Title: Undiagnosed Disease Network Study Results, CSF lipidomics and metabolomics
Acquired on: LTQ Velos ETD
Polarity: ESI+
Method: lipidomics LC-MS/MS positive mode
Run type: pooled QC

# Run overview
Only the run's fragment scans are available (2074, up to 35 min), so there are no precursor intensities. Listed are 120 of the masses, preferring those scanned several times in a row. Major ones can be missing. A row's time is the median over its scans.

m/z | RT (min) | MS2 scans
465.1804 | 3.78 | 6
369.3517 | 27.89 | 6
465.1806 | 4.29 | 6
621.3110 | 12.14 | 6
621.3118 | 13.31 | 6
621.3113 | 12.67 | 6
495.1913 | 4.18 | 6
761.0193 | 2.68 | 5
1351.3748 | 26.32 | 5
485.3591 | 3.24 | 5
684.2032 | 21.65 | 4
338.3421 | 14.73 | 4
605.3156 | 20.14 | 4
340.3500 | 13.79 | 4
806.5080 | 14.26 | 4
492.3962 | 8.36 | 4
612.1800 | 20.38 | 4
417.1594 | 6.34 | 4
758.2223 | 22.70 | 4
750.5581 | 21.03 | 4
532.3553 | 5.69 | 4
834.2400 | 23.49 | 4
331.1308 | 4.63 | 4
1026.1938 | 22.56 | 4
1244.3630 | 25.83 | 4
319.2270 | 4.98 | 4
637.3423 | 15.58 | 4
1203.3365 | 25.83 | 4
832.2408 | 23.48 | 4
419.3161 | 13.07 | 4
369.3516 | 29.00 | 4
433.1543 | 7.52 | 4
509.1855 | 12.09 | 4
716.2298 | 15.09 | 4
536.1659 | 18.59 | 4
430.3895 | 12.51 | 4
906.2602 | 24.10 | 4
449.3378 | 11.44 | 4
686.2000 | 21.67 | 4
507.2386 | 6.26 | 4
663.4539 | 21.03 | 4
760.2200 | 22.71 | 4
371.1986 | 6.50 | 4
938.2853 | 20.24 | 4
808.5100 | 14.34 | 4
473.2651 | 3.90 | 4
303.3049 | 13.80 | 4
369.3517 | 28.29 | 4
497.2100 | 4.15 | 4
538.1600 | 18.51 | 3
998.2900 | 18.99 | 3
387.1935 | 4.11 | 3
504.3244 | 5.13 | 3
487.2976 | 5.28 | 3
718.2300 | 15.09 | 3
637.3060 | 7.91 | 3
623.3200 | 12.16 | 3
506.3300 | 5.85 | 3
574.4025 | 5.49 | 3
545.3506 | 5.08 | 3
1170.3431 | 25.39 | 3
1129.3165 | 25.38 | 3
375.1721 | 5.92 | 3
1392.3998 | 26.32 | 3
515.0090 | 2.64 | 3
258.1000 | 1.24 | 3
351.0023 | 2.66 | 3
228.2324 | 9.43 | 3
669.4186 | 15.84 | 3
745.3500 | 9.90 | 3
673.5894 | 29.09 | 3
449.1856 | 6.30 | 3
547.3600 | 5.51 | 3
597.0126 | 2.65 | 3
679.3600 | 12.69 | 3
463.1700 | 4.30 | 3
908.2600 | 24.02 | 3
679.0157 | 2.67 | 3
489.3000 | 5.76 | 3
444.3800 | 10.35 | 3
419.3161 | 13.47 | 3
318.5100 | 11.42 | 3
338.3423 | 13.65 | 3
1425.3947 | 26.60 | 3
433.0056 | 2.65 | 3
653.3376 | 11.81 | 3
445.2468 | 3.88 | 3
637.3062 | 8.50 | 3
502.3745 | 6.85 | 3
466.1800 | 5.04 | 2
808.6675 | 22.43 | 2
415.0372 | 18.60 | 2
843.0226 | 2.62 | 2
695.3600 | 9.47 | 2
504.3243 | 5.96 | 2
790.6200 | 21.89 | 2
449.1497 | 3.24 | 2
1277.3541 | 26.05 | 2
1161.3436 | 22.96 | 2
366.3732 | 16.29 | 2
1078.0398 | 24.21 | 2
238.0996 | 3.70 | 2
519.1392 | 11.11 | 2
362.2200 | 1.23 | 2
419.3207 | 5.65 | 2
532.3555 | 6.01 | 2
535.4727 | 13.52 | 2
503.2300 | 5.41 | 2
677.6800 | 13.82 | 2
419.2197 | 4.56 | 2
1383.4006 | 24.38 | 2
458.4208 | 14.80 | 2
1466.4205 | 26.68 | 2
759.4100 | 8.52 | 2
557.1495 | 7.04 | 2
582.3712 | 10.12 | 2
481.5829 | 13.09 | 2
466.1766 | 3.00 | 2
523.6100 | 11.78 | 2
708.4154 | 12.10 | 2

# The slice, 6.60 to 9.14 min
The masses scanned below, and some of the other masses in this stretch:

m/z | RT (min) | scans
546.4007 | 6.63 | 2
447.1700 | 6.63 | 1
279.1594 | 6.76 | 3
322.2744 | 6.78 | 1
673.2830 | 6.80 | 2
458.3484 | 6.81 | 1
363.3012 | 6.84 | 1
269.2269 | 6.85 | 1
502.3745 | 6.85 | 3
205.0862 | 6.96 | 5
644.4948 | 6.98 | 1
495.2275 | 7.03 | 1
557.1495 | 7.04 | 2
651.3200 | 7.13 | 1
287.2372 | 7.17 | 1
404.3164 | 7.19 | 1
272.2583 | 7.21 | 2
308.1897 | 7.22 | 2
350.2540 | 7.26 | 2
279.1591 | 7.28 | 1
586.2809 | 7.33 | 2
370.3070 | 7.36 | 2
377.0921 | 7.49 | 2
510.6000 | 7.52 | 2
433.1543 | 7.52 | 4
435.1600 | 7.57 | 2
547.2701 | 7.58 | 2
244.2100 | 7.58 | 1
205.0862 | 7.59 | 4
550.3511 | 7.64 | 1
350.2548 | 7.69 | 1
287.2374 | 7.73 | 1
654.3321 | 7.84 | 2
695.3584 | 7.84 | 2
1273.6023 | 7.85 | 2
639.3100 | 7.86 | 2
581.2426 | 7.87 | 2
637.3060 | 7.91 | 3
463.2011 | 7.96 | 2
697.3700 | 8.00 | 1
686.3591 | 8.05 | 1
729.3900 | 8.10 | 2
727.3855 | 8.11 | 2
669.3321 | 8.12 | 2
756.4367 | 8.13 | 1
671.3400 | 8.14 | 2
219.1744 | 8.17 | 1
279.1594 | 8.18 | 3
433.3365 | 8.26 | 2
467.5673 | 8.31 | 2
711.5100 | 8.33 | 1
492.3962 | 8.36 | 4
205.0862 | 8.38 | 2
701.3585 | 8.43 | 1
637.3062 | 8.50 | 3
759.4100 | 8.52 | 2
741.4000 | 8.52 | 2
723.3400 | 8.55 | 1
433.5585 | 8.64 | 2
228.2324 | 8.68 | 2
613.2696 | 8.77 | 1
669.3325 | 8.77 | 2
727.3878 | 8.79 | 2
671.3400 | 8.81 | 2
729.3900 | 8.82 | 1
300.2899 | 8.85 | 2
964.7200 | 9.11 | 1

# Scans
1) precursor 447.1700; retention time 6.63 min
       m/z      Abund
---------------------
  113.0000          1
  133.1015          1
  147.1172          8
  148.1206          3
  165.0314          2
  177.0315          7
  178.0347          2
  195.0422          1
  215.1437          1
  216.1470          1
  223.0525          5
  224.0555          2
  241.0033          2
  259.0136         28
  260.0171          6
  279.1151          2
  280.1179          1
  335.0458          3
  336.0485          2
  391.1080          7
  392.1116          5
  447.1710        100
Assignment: Losses from the precursor: C4H8 to 391.1080. By mass alone: 147.1172 C11H15+. No confident formula. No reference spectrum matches.

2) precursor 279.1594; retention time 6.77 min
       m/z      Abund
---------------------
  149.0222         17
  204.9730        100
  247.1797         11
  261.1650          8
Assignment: Composition C16H23O4+; not identified further. A better scan would help confirm this. Some main peaks are unassigned, so the spectrum may be mixed.

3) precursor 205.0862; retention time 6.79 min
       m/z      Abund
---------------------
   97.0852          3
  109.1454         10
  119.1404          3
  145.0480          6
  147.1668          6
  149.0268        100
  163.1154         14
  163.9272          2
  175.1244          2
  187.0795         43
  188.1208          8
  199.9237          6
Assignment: Composition C12H13O3+; not identified further. A better scan would help confirm this. Some main peaks are unassigned, so the spectrum may be mixed.

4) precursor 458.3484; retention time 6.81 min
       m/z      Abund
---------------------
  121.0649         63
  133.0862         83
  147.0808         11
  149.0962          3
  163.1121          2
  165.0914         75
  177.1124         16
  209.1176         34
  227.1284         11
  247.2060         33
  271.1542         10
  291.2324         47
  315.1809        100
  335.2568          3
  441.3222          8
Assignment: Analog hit: MG 18:3 | [M+NH4]+ | delta +88.0524 | +C4H8O2. (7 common, 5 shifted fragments) Ion C25H48NO6+, neutral C25H44O6. Treat the relationship as a lead only.
Peaks:
  121.0649 = C8H9O+
  147.0808 = C10H11O+
  165.0914 = C10H13O2+
  209.1176 = C12H17O3+
  227.1284 = C12H19O4+
  247.2060 = C17H27O+
  271.1542 = C14H23O5+
  315.1809 = C16H27O6+

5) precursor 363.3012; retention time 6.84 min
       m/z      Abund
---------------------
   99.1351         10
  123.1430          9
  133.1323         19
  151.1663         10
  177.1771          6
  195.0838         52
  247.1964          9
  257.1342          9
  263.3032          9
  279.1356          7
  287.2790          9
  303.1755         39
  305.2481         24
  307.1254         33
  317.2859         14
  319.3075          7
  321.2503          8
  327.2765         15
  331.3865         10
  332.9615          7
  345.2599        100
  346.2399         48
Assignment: Best ion formula, uncertain: C22H39N2O2+. A better scan would help confirm this. Some main peaks are unassigned, so the spectrum may be mixed.

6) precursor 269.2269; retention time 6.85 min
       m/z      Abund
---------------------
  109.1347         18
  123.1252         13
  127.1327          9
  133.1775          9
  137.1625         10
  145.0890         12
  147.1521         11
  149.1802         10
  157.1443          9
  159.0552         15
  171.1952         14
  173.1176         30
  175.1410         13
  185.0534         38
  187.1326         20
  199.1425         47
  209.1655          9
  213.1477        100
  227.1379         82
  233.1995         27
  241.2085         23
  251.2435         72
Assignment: Best ion formula, uncertain: C20H29+. A better scan would help confirm this. Some main peaks are unassigned, so the spectrum may be mixed.

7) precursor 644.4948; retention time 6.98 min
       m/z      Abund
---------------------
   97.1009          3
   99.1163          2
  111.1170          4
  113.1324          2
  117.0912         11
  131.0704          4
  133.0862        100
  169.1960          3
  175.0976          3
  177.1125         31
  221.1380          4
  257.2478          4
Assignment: Tentatively CCCCCCCCCCCCOCCOCCOCCOCCOCCOCCOCCOCCOCCOCCO or a related isomer (C32H66O11, [M+NH4]+). Likely class: Organooxygen compounds.
Peaks:
  111.1170 = C8H15+
  117.0912 = C6H13O2+
  133.0862 = C6H13O3+
  177.1125 = C8H17O4+
  257.2478 = C16H33O2+

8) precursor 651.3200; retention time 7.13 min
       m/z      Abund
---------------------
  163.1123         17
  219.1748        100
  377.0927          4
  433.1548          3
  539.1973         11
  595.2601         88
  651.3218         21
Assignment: Ranked ion formulas (unconfirmed): C28H52NaO15+, score 0.75. The first would be C28H52O15 as [M+Na]+. Assuming C28H52NaO15+: fragment formulas: 595.2601 C24H44NaO15+, 539.1973 C20H36NaO15+, 219.1748 C15H23O+, 163.1123 C11H15O+. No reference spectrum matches.

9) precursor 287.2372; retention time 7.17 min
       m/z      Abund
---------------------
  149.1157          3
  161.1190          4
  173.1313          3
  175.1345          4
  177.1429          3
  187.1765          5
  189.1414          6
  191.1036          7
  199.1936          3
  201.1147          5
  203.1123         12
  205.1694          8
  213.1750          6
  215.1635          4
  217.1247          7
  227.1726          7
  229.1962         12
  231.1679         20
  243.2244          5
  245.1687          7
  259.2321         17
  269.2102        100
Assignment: Composition C20H31O+; not identified further. A better scan would help confirm this. Some main peaks are unassigned, so the spectrum may be mixed.

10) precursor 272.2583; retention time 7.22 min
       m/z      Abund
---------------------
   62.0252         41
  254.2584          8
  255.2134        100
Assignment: Composition C16H34NO2+; not identified further. Some main peaks are unassigned, so the spectrum may be mixed.

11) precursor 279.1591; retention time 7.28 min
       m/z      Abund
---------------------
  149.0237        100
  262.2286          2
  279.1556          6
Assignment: Tentatively Dibutyl phthalate, CCCCOC(=O)c1ccccc1C(=O)OCCCC or a related isomer (C16H22O4, [M+H]+). Likely class: Benzene and substituted derivatives.
Peaks:
  149.0237 = C8H5O3+

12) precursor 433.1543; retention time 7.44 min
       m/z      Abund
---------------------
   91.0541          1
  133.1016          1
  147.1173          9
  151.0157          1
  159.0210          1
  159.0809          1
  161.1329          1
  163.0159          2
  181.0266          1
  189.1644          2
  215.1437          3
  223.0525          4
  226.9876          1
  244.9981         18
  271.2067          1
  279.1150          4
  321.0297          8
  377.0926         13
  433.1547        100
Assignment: Losses from the precursor: C4H8 to 377.0926. By mass alone: 161.1329 C12H17+, 147.1173 C11H15+. Ranked ion formulas (unconfirmed): C19H31O7P2+, score 0.44; C24H27NaO4P+, score 0.11. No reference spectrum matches.

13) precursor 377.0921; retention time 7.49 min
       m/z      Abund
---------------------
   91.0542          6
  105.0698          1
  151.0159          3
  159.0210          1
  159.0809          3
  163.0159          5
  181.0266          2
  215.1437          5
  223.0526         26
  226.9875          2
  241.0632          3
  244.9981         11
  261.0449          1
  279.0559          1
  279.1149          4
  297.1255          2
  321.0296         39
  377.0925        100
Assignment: Losses from the precursor: C4H8 to 321.0296, H3PO4 to 279.1149. By mass alone: 91.0542 C7H7+. Commonly read as 91.0542 (benzyl or tropylium), though other structures fit. No confident formula. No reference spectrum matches.

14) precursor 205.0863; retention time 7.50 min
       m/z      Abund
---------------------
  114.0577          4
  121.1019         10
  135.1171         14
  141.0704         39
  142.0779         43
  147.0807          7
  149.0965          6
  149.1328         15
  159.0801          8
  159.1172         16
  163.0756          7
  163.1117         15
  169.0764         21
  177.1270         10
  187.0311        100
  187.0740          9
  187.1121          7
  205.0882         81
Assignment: Best ion formula, uncertain: C12H13O3+.

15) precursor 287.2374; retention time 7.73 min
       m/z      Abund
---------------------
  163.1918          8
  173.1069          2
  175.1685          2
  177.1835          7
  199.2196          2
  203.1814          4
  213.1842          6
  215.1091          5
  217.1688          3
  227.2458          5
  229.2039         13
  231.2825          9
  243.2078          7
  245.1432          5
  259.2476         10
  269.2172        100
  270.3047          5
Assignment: Best ion formula, uncertain: C20H31O+. A better scan would help confirm this. Some main peaks are unassigned, so the spectrum may be mixed.

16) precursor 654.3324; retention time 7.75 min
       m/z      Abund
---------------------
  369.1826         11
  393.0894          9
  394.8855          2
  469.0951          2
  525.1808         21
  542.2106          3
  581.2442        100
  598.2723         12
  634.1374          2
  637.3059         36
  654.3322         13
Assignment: Best ion formula, uncertain: C33H54NO8P2+.
Chance of each structure for C33H50O8P2 [M+NH4]+:
  CC(C)(C)c1ccc(OP2(=O)OCC3(CO2)COP(=O)(Oc2ccc(C(C)(C)C)cc2C(C)(C)C)OC3)c(C(C)(C)C)c1 0.33
  other 0.67
Peaks:
  369.1826 = C19H30O5P+
  525.1808 = C25H35O8P2+
  581.2442 = C29H43O8P2+ loss of C4H11N
  598.2723 = C29H46NO8P2+ loss of C4H8
  637.3059 = C33H51O8P2+ loss of NH3
  654.3322 = C33H54NO8P2+ (precursor)

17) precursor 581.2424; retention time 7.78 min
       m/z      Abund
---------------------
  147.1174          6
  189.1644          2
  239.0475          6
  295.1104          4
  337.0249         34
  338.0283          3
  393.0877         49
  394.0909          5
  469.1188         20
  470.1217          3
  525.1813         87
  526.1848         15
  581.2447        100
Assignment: Losses from the precursor: C4H8 to 525.1813. By mass alone: 147.1174 C11H15+. No confident formula. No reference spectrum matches.

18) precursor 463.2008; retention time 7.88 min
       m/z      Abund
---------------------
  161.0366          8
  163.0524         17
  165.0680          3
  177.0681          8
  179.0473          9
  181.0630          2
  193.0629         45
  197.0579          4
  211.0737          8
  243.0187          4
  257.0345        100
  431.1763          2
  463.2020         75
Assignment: Ranked ion formulas (unconfirmed): C21H37O7P2+, score 0.37; C26H33NaO4P+, score 0.08. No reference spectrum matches.

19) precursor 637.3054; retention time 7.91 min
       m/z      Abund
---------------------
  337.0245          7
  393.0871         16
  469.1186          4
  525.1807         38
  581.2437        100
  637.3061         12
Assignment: Best ion formula, uncertain: C33H51O8P2+. Another ion of the same compound would help confirm this.
Peaks:
  337.0245 = C11H15O8P2+
  393.0871 = C15H23O8P2+
  469.1186 = C21H27O8P2+
  525.1807 = C25H35O8P2+
  581.2437 = C29H43O8P2+ loss of C4H8
  637.3061 = C33H51O8P2+ (precursor)

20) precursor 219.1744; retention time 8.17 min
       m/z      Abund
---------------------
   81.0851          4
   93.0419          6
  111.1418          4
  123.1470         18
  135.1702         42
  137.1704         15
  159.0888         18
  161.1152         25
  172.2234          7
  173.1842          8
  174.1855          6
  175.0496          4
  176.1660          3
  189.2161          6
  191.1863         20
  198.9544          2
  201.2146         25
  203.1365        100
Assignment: Best ion formula, uncertain: C15H23O+. A better scan would help confirm this. Some main peaks are unassigned, so the spectrum may be mixed.

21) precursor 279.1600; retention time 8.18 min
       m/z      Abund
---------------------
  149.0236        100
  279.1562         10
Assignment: C16H23O4+; most likely C16H22O4 as [M+H]+. No structure assigned. A better scan would help confirm this.
Chance of each structure for C16H22O4 [M+H]+:
  Dibutyl phthalate, CCCCOC(=O)c1ccccc1C(=O)OCCCC 0.28
  Diisobutyl phthalate, CC(C)COC(=O)c1ccccc1C(=O)OCC(C)C 0.06
  Octyl hydrogen phthalate, CCCCCCCCOC(=O)c1ccccc1C(=O)O 0.05
  other 0.61
Peaks:
  149.0236 = C8H5O3+

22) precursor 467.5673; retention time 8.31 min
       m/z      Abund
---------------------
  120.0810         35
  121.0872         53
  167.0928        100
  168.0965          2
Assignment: By mass alone: 167.0928 C7H11N4O+, 120.0810 C8H10N+. Commonly read as 120.0810 (phenylalanine immonium), though other structures fit. No confident formula. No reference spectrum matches.

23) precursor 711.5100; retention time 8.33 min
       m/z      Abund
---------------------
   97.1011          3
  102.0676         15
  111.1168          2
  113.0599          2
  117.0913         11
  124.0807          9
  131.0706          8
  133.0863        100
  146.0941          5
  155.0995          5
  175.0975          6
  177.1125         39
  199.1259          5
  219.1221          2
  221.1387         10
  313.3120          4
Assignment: By mass alone: 133.0863 C6H13O3+, 131.0706 C6H11O3+, 117.0913 C6H13O2+. Commonly read as 133.0863 (polyethylene glycol unit), though other structures fit. No confident formula. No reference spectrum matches.

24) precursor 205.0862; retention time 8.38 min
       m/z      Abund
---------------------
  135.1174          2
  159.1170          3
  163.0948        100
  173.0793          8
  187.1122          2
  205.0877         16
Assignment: Best ion formula, uncertain: C12H13O3+. A better scan would help confirm this. Some main peaks are unassigned, so the spectrum may be mixed.

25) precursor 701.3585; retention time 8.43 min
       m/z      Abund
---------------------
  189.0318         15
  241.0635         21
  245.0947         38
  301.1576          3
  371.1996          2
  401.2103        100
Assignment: Best ion formula, uncertain: C35H59O10P2+.
Peaks:
  189.0318 = C7H10O4P+
  241.0635 = C11H14O4P+
  245.0947 = C11H18O4P+
  401.2103 = C20H34O6P+

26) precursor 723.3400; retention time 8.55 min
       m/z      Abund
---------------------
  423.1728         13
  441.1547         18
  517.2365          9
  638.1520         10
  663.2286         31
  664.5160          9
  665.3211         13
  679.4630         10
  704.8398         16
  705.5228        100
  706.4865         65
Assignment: Best ion formula, uncertain: C35H58NaO10P2+. Another ion of the same compound would help confirm this.

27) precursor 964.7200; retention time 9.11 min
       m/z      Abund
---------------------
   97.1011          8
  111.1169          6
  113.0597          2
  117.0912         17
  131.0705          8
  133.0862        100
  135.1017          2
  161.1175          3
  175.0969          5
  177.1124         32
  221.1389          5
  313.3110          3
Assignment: By mass alone: 133.0862 C6H13O3+, 131.0705 C6H11O3+, 117.0912 C6H13O2+, 111.1169 C8H15+, 97.1011 C7H13+. Commonly read as 133.0862 (polyethylene glycol unit), though other structures fit. No confident formula. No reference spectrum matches.

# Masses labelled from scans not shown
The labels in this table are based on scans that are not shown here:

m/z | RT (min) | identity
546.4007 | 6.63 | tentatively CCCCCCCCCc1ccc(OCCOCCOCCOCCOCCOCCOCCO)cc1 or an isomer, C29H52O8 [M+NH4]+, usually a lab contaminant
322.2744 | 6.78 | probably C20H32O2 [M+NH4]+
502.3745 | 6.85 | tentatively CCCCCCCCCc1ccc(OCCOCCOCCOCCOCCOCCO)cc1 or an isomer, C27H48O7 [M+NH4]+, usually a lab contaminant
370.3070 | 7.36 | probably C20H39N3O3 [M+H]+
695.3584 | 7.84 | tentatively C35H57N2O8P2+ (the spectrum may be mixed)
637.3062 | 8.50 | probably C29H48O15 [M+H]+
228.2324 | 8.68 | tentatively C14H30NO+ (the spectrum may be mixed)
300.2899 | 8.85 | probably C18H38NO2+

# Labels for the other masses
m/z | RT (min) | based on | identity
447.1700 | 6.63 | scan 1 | unknown
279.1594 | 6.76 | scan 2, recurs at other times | probably C16H23O4+ (the spectrum may be mixed) (perhaps background, or a peak's tail)
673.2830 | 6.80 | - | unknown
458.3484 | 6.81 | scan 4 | probably C25H44O6 [M+NH4]+
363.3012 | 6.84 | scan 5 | tentatively C22H39N2O2+ (the spectrum may be mixed)
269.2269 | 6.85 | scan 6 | tentatively C20H29+ (the spectrum may be mixed)
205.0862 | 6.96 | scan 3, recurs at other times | probably C12H13O3+ (the spectrum may be mixed) (perhaps background, or a peak's tail)
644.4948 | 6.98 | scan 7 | tentatively CCCCCCCCCCCCOCCOCCOCCOCCOCCOCCOCCOCCOCCOCCO or an isomer, C32H66O11 [M+NH4]+, usually a lab contaminant
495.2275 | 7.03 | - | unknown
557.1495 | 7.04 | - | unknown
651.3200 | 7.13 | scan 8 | unknown
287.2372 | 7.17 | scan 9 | probably C20H31O+ (the spectrum may be mixed)
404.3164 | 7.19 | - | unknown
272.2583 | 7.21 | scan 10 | probably C16H34NO2+ (the spectrum may be mixed)
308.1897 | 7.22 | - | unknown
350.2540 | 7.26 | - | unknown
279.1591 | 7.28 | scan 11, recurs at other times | tentatively Dibutyl phthalate or an isomer, C16H22O4 [M+H]+, usually a lab contaminant (perhaps background, or a peak's tail)
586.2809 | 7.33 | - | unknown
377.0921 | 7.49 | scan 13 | unknown
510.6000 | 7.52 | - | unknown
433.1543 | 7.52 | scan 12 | unknown
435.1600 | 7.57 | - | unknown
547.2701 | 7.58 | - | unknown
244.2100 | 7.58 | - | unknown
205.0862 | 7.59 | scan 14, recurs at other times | tentatively C12H13O3+ (perhaps background, or a peak's tail)
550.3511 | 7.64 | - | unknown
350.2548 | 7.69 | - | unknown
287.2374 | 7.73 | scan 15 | tentatively C20H31O+ (the spectrum may be mixed)
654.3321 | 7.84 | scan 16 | tentatively C33H54NO8P2+
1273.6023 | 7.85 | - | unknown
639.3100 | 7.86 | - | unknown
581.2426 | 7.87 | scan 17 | unknown
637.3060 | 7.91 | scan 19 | tentatively C33H51O8P2+
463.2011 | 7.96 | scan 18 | unknown
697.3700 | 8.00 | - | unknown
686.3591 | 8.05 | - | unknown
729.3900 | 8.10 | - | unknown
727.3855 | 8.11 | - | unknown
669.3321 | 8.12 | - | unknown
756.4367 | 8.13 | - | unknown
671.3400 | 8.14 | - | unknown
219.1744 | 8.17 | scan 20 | tentatively C15H23O+ (the spectrum may be mixed)
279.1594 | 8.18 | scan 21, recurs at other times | probably C16H22O4 [M+H]+ (perhaps background, or a peak's tail)
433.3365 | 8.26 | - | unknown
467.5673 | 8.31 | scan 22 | unknown
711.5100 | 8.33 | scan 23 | unknown
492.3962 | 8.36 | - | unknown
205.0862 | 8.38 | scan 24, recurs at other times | tentatively C12H13O3+ (the spectrum may be mixed) (perhaps background, or a peak's tail)
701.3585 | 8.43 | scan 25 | tentatively C35H59O10P2+
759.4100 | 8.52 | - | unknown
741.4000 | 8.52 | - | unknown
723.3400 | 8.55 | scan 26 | tentatively C35H58NaO10P2+
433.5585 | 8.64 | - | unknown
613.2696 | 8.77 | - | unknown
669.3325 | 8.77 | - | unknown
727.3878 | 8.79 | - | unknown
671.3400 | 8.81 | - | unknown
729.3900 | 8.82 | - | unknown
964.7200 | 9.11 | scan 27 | unknown